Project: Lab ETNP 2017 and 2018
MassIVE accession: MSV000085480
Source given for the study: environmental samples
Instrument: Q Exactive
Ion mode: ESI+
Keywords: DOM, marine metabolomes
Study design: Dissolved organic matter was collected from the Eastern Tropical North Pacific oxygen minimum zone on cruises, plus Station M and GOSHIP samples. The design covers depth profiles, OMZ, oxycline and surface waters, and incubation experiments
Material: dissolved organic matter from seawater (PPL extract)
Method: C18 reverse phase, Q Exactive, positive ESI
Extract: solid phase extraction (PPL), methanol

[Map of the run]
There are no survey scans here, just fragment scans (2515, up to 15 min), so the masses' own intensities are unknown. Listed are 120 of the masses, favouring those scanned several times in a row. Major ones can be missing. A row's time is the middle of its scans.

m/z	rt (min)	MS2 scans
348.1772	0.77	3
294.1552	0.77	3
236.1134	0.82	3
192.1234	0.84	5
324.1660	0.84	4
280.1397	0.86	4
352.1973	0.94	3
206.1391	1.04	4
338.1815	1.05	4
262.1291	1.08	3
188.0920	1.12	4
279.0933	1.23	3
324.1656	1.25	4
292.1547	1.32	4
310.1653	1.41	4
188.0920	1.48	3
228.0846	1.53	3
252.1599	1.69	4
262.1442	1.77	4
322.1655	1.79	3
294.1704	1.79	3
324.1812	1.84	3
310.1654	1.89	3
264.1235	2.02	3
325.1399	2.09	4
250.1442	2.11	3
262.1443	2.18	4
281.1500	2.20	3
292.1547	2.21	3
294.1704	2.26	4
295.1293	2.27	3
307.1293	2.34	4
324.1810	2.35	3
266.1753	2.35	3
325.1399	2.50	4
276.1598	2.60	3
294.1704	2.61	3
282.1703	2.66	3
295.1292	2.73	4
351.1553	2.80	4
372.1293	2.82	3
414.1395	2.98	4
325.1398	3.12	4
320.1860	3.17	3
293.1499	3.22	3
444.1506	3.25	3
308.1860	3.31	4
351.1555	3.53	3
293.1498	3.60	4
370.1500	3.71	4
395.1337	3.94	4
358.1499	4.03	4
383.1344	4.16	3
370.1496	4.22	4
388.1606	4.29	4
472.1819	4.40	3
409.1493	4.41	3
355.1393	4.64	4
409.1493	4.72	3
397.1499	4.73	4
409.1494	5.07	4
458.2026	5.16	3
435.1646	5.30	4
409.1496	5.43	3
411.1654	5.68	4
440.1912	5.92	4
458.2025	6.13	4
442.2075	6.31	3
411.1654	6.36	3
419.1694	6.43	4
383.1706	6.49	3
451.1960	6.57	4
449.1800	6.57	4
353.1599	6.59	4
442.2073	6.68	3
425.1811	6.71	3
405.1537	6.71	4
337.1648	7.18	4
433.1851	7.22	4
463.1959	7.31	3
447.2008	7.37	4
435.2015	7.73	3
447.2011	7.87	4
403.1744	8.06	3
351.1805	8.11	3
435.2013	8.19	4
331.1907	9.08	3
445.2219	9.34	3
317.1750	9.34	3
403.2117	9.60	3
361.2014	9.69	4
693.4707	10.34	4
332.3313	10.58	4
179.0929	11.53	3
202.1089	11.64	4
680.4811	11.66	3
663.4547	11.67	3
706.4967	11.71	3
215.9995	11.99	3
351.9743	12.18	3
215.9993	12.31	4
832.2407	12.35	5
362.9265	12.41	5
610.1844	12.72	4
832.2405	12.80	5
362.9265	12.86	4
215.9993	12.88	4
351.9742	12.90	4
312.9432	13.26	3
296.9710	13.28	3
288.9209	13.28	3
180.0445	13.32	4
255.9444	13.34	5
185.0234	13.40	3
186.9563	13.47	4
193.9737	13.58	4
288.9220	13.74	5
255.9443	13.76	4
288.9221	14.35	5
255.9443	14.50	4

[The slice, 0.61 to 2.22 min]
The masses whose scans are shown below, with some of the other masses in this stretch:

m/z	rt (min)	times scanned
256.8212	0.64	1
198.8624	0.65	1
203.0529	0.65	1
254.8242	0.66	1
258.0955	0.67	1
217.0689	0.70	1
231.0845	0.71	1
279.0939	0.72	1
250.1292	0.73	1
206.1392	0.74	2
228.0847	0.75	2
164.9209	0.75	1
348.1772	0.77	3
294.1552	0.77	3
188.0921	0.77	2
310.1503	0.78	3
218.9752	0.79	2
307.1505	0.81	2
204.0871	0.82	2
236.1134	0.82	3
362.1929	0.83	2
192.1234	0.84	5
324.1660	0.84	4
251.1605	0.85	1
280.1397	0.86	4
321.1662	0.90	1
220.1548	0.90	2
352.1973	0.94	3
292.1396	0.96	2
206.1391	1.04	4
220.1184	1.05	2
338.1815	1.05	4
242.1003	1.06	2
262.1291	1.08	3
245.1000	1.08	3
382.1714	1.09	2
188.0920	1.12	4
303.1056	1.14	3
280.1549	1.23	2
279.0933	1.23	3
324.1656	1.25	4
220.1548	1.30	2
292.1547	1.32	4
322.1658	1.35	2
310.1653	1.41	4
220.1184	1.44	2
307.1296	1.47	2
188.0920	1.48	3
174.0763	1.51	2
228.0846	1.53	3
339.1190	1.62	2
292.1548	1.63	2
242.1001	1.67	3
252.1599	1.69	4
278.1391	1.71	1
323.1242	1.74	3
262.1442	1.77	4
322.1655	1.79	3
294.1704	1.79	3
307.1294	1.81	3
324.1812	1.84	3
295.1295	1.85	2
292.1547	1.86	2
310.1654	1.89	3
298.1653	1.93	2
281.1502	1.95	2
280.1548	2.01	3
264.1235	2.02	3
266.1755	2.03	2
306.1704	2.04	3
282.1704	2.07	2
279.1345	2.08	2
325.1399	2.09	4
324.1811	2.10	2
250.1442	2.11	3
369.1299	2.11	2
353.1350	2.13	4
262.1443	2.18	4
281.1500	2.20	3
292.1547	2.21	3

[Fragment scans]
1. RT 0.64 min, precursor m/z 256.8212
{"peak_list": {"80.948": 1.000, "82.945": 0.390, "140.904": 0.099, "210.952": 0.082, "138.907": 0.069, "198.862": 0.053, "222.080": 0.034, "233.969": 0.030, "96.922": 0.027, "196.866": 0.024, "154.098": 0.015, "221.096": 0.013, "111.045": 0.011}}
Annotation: Likely inorganic or metal-containing ion.

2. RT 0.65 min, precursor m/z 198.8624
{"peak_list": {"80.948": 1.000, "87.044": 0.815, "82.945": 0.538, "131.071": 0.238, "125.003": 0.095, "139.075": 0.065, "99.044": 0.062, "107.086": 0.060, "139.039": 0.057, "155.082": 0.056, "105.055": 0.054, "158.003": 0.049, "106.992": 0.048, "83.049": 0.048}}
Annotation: Likely inorganic or metal-containing ion. This scan alone may not settle the call.

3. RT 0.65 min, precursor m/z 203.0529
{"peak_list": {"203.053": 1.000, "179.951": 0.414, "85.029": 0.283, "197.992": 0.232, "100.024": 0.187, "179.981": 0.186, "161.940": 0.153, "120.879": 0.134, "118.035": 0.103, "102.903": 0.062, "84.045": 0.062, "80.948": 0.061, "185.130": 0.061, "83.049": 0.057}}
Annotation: Ion formula probably C6H12NaO6+.

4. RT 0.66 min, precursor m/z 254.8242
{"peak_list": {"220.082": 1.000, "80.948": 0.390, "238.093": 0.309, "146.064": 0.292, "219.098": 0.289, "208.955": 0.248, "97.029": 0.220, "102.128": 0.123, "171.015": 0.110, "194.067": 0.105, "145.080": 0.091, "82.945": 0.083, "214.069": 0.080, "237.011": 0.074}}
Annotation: Probably not a sample metabolite as such: salt cluster ion, Cl4Na5+.

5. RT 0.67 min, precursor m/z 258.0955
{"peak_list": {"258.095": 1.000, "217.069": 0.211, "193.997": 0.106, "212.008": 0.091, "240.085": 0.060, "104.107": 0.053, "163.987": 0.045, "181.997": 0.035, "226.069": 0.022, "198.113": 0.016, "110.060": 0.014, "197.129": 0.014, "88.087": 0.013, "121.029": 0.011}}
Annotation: Tentatively Methyl 2-acetamido-2-deoxy-glucopyranoside, COC1OC(CO)C(O)C(O)C1NC(C)=O or a related isomer (C9H17NO6, [M+Na]+). This ion alone may not settle the call.
Annotated peaks:
104.107 C5H14NO+
110.060 C6H8NO+
121.029 C7H5O2+
217.069 C7H14NaO6+
226.069 C8H13NNaO5+
240.085 C9H15NNaO5+
258.095 precursor

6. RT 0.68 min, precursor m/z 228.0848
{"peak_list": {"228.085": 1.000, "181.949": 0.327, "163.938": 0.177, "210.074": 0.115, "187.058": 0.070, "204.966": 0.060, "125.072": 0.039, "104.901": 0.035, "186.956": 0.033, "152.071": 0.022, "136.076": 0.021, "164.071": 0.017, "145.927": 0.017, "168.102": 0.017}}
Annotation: Ion formula probably C8H15NNaO5+. This scan alone may not settle the call.

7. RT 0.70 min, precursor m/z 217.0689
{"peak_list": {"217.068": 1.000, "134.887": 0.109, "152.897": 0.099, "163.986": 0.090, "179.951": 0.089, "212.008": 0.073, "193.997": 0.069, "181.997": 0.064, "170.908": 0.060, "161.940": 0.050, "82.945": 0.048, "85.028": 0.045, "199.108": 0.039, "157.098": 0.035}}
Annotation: Ion formula probably C7H14NaO6+. This scan alone may not settle the call.

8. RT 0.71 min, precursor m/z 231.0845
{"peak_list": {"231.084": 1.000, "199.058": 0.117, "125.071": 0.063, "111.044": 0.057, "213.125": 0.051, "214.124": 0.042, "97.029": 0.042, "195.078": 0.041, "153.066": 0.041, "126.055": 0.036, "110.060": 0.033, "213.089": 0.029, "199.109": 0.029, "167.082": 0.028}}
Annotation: Ion formula C8H16NaO6+; adduct and structure open. This scan alone may not settle the call.

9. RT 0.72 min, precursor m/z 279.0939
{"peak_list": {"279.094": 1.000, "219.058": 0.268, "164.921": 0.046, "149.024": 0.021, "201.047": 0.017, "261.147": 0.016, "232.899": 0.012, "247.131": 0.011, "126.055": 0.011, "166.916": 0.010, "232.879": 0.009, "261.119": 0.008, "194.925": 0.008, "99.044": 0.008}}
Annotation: Ion formula probably C18H16OP+. This scan alone may not settle the call.

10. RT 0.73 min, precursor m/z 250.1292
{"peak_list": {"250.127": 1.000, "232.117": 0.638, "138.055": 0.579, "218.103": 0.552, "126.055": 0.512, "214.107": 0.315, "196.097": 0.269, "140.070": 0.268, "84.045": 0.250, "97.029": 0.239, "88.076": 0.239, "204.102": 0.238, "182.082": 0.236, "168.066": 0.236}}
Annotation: Ion C10H20NO6+, likely [M+H]+ of C10H19NO6; structure open.
Annotated peaks:
84.045 C4H6NO+
88.076 C4H10NO+
97.029 C5H5O2+
126.055 C6H8NO2+
138.055 C7H8NO2+
140.070 C7H10NO2+
168.066 C8H10NO3+
182.082 C9H12NO3+
196.097 C10H14NO3+
214.107 C10H16NO4+
218.103 C9H16NO5+
250.127 precursor

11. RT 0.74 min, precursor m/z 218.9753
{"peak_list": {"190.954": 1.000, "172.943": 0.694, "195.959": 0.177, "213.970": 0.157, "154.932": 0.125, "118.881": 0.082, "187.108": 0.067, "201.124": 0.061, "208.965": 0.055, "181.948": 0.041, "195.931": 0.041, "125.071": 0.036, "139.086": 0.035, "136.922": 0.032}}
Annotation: Likely inorganic or metal-containing ion.

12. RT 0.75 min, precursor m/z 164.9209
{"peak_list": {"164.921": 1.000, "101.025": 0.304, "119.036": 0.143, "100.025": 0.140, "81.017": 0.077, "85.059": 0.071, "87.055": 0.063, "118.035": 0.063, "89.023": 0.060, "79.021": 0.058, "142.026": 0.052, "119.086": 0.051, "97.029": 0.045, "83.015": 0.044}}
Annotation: No annotation.

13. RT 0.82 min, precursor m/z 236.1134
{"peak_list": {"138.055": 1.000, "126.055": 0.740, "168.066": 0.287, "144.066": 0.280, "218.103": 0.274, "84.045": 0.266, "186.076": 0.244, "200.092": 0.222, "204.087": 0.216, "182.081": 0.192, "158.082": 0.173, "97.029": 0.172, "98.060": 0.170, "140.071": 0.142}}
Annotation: [M+H]+ of C9H17NO6; probably Methyl 2-acetamido-2-deoxy-glucopyranoside, COC1OC(CO)C(O)C(O)C1NC(C)=O or a near isomer.
Annotated peaks:
84.045 C4H6NO+
97.029 C5H5O2+
98.060 C5H8NO+
126.055 C6H8NO2+
138.055 C7H8NO2+
140.071 C7H10NO2+
144.066 C6H10NO3+
158.082 C7H12NO3+
168.066 C8H10NO3+
182.081 C9H12NO3+
186.076 C8H12NO4+
200.092 C9H14NO4+
204.087 C8H14NO5+
218.103 C9H16NO5+

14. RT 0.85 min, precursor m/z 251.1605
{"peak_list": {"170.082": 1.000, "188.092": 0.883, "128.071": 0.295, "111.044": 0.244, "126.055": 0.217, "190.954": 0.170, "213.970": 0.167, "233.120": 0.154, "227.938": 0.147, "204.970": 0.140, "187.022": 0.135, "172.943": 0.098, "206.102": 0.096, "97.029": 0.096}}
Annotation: Ion C10H23N2O5+, likely [M+NH4]+ of C10H19NO5; structure open.
Annotated peaks:
97.029 C5H5O2+
111.044 C6H7O2+
126.055 C6H8NO2+
128.071 C6H10NO2+
170.082 C8H12NO3+
188.092 C8H14NO4+
206.102 C8H16NO5+

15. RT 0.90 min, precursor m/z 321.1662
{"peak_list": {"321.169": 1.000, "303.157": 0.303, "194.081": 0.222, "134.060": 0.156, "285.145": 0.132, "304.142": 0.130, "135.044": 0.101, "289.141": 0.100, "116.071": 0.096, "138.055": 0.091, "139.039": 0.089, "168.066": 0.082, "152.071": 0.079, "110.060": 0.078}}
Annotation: Mass differences fit H2O to 303.157, CH4O to 289.141, 2 H2O to 285.145. Small ions: 139.039 C7H7O3+, 116.071 C5H10NO2+, 110.060 C6H8NO+.

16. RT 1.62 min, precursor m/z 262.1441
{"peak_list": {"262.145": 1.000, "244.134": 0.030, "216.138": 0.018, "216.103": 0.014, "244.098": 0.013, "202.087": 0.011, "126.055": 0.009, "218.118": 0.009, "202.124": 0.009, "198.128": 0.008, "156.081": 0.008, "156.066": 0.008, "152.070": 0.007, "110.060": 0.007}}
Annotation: Ion formula C15H20NO3+; adduct and structure open.
Annotated peaks:
110.060 C6H8NO+
126.055 C6H8NO2+
152.070 C8H10NO2+
156.066 C7H10NO3+
156.081 C11H10N+
198.128 C14H16N+
202.087 C12H12NO2+
202.124 C13H16NO+
216.103 C13H14NO2+
216.138 C14H18NO+
218.118 C13H16NO2+
244.134 C15H18NO2+
262.145 precursor

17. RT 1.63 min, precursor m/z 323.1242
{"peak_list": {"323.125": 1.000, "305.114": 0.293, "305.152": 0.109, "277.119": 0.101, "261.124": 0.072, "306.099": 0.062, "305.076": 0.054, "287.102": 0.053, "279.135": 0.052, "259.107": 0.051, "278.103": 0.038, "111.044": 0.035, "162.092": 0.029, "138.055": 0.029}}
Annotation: Ion formula C15H19N2O6+; adduct and structure open.
Annotated peaks:
111.044 C6H7O2+
138.055 C7H8NO2+
162.092 C10H12NO+
261.124 C14H17N2O3+
277.119 C14H17N2O4+
278.103 C14H16NO5+
279.135 C14H19N2O4+
305.114 C15H17N2O5+
323.125 precursor

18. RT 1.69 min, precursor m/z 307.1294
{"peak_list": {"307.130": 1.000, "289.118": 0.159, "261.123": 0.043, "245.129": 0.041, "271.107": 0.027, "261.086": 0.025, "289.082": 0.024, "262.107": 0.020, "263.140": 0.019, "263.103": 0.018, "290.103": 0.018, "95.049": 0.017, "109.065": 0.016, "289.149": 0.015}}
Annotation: Ion formula C15H19N2O5+; adduct and structure open.
Annotated peaks:
95.049 C6H7O+
109.065 C7H9O+
245.129 C14H17N2O2+
261.086 C13H13N2O4+
261.123 C14H17N2O3+
262.107 C14H16NO4+
263.103 C13H15N2O4+
263.140 C14H19N2O3+
289.118 C15H17N2O4+
290.103 C15H16NO5+
307.130 precursor

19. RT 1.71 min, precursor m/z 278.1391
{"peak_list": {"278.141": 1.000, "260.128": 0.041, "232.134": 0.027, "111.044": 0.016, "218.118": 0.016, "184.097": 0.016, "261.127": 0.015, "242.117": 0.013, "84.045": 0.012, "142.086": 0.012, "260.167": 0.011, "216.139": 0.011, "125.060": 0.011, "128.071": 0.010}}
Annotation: Ion C15H20NO4+, likely [M+H]+ of C15H19NO4; structure open.
Annotated peaks:
84.045 C4H6NO+
111.044 C6H7O2+
125.060 C7H9O2+
128.071 C6H10NO2+
142.086 C7H12NO2+
184.097 C9H14NO3+
216.139 C14H18NO+
218.118 C13H16NO2+
232.134 C14H18NO2+
242.117 C15H16NO2+
260.128 C15H18NO3+
278.141 precursor

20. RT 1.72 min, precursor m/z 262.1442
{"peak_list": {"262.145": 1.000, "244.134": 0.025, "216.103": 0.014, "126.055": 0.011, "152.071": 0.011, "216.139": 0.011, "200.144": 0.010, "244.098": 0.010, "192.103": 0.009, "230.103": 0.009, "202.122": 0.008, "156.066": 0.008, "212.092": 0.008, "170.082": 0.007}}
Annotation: Ion formula C15H20NO3+; adduct and structure open.
Annotated peaks:
126.055 C6H8NO2+
152.071 C8H10NO2+
156.066 C7H10NO3+
170.082 C8H12NO3+
192.103 C11H14NO2+
200.144 C14H18N+
202.122 C13H16NO+
216.103 C13H14NO2+
216.139 C14H18NO+
244.134 C15H18NO2+
262.145 precursor

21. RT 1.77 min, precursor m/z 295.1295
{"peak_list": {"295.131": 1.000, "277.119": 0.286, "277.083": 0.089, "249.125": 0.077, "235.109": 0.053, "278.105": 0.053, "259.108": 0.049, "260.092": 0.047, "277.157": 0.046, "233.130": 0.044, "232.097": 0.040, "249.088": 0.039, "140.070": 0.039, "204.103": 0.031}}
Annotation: Ion formula C14H19N2O5+; adduct and structure open.
Annotated peaks:
140.070 C7H10NO2+
232.097 C13H14NO3+
259.108 C14H15N2O3+
260.092 C14H14NO4+
277.119 C14H17N2O4+
295.131 precursor

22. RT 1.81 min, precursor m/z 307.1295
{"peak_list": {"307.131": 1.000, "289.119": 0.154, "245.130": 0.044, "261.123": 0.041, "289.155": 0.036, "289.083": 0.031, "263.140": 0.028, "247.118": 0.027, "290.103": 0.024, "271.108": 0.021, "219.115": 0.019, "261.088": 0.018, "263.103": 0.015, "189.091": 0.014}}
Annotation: Ion formula C15H19N2O5+; adduct and structure open.
Annotated peaks:
189.091 C12H13O2+
261.088 C13H13N2O4+
261.123 C14H17N2O3+
263.103 C13H15N2O4+
263.140 C14H19N2O3+
271.108 C15H15N2O3+
289.119 C15H17N2O4+
290.103 C15H16NO5+
307.131 precursor

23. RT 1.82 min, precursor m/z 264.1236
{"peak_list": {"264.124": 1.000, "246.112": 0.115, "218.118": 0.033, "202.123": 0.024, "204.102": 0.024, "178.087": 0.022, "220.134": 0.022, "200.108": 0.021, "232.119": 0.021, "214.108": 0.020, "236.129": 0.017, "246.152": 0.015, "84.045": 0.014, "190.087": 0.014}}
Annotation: Ion formula C14H18NO4+; adduct and structure open.
Annotated peaks:
84.045 C4H6NO+
178.087 C10H12NO2+
190.087 C11H12NO2+
200.108 C13H14NO+
202.123 C13H16NO+
204.102 C12H14NO2+
214.108 C10H16NO4+
218.118 C13H16NO2+
220.134 C13H18NO2+
236.129 C13H18NO3+
246.112 C14H16NO3+
264.124 precursor

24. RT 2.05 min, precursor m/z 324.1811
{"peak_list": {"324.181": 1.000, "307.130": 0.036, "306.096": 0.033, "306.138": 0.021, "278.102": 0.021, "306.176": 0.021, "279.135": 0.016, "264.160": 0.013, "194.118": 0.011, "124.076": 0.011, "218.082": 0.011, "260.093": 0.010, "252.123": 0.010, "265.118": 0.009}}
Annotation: Ion formula probably C17H26NO5+. This scan alone may not settle the call.

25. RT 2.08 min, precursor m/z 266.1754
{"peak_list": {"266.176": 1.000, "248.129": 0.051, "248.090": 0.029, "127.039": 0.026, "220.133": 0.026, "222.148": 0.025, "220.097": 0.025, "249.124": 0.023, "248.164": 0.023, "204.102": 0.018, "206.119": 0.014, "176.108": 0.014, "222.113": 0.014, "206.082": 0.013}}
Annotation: Ion formula C15H24NO3+; adduct and structure open. This scan alone may not settle the call.
Annotated peaks:
127.039 C6H7O3+
176.108 C11H14NO+
204.102 C12H14NO2+
206.119 C12H16NO2+
220.133 C13H18NO2+
222.113 C12H16NO3+
222.148 C13H20NO2+
248.164 C15H22NO2+
266.176 precursor

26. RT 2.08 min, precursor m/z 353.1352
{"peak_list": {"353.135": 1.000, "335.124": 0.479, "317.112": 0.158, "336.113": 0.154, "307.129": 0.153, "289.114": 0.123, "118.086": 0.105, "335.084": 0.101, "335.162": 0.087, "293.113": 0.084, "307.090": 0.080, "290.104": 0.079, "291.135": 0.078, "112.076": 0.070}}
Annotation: Ion formula probably C16H21N2O7+.
Annotated peaks:
112.076 C6H10NO+
118.086 C5H12NO2+
291.135 C15H19N2O4+
293.113 C14H17N2O5+
307.129 C15H19N2O5+
335.124 C16H19N2O6+
353.135 precursor

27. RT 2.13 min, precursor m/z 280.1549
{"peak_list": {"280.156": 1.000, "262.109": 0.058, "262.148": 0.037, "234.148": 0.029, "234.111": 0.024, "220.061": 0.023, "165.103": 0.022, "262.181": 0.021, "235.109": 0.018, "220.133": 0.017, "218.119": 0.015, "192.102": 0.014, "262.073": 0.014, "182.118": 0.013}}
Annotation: Ion formula probably C15H22NO4+.

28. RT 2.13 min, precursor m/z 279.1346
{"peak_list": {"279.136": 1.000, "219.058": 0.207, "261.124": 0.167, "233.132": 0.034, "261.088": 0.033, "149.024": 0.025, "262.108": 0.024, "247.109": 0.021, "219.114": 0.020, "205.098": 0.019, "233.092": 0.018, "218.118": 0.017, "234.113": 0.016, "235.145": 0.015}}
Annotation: Mass differences fit NH3 to 262.108, H2O to 261.124.

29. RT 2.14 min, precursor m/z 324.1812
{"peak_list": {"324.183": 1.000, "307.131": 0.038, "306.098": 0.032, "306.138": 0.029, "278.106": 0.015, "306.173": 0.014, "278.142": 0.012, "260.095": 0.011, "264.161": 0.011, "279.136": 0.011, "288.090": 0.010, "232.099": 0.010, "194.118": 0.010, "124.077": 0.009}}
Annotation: Ion formula probably C17H26NO5+. This scan alone may not settle the call.

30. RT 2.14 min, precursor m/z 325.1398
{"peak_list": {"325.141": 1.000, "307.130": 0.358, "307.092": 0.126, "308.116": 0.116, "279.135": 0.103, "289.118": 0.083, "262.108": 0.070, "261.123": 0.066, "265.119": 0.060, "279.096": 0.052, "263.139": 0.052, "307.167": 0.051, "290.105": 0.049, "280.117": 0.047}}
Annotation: Ion C15H21N2O6+, likely [M+H]+ of C15H20N2O6; structure open.
Annotated peaks:
262.108 C14H16NO4+
263.139 C14H19N2O3+
265.119 C13H17N2O4+
279.135 C14H19N2O4+
307.130 C15H19N2O5+
325.141 precursor

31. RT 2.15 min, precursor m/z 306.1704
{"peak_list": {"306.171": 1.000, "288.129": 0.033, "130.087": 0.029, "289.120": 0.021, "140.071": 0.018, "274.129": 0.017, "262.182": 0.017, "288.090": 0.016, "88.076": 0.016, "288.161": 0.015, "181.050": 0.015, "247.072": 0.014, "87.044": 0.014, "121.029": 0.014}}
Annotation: Ion formula probably C17H24NO4+.
Annotated peaks:
87.044 C4H7O2+
88.076 C4H10NO+
121.029 C7H5O2+
130.087 C6H12NO2+
140.071 C7H10NO2+
181.050 C9H9O4+
262.182 C16H24NO2+
306.171 precursor

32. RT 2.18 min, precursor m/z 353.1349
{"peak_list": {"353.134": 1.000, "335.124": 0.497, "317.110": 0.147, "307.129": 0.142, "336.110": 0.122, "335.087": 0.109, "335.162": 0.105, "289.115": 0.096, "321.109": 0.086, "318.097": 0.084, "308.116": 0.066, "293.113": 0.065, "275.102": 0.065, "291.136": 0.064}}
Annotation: Ion formula probably C16H21N2O7+.
Annotated peaks:
275.102 C14H15N2O4+
289.115 C12H19NO7+•
293.113 C14H17N2O5+
307.129 C15H19N2O5+
321.109 C15H17N2O6+
335.124 C16H19N2O6+
353.134 precursor

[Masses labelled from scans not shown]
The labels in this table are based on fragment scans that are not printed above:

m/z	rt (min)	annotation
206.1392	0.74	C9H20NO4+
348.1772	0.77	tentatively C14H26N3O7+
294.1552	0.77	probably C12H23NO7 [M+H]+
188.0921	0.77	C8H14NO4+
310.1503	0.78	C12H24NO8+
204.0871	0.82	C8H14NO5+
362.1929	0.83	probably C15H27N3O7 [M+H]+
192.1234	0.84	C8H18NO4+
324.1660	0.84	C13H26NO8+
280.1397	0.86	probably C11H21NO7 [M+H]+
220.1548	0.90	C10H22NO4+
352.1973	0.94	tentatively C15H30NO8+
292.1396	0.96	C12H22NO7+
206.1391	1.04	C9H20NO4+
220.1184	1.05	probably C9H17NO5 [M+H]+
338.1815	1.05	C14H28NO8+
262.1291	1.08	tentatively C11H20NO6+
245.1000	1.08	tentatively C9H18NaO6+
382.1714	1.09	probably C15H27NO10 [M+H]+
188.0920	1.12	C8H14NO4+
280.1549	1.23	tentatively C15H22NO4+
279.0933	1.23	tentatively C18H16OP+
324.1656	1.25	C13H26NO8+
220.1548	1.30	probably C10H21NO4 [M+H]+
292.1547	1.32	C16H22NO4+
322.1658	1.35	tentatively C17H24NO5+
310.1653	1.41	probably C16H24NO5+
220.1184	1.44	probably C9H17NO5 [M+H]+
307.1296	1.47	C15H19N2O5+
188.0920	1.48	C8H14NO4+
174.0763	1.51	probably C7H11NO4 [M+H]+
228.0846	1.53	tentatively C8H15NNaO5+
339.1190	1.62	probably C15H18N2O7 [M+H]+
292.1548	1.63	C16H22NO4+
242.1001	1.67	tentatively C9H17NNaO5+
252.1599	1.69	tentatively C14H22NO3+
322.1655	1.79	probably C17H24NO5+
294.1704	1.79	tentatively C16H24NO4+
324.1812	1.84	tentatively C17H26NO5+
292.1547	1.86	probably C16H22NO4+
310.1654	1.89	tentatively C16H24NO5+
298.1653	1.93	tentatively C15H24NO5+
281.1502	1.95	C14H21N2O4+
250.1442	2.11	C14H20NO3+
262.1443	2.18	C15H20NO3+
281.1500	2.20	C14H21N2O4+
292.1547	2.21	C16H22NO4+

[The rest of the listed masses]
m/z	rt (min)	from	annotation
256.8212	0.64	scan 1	probably an inorganic or metal-containing ion
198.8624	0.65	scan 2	probably an inorganic or metal-containing ion
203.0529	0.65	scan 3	tentatively C6H12NaO6+
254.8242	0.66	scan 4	probably a salt cluster ion
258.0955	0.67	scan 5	tentatively Methyl 2-acetamido-2-deoxy-glucopyranoside or an isomer, C9H17NO6 [M+Na]+
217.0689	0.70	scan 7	tentatively C7H14NaO6+
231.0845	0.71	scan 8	probably C8H16NaO6+
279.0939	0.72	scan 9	tentatively C18H16OP+
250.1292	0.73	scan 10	probably C10H19NO6 [M+H]+
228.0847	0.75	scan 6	tentatively C8H15NNaO5+
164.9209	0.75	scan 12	not assigned
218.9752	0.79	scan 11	probably an inorganic or metal-containing ion
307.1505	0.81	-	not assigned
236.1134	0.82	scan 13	likely Methyl 2-acetamido-2-deoxy-glucopyranoside or an isomer, C9H17NO6 [M+H]+
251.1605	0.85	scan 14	probably C10H19NO5 [M+NH4]+
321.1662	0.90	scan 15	not assigned
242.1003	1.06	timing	probably [M+Na]+ of the molecule that gives 220.1184 (C9H17NO5)
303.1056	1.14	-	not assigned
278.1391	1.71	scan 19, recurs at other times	probably C15H19NO4 [M+H]+ (perhaps background, or a peak's tail)
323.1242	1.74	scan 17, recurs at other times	C15H19N2O6+ (perhaps background, or a peak's tail)
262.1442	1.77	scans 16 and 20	C15H20NO3+
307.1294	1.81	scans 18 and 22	C15H19N2O5+
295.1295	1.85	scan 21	C14H19N2O5+
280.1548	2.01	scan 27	tentatively C15H22NO4+
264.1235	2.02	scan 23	C14H18NO4+
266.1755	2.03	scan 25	probably C15H24NO3+
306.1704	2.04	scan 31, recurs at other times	tentatively C17H24NO4+ (perhaps background, or a peak's tail)
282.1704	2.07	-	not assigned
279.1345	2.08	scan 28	not assigned
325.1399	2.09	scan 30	probably C15H20N2O6 [M+H]+
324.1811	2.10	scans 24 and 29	tentatively C17H26NO5+
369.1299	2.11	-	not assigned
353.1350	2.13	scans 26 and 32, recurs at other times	tentatively C16H21N2O7+ (perhaps background, or a peak's tail)

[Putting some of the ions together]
- At 1.05 min, 2 masses probably come from one molecule, C9H17NO5: 220.1184 [M+H]+ and 242.1003 [M+Na]+.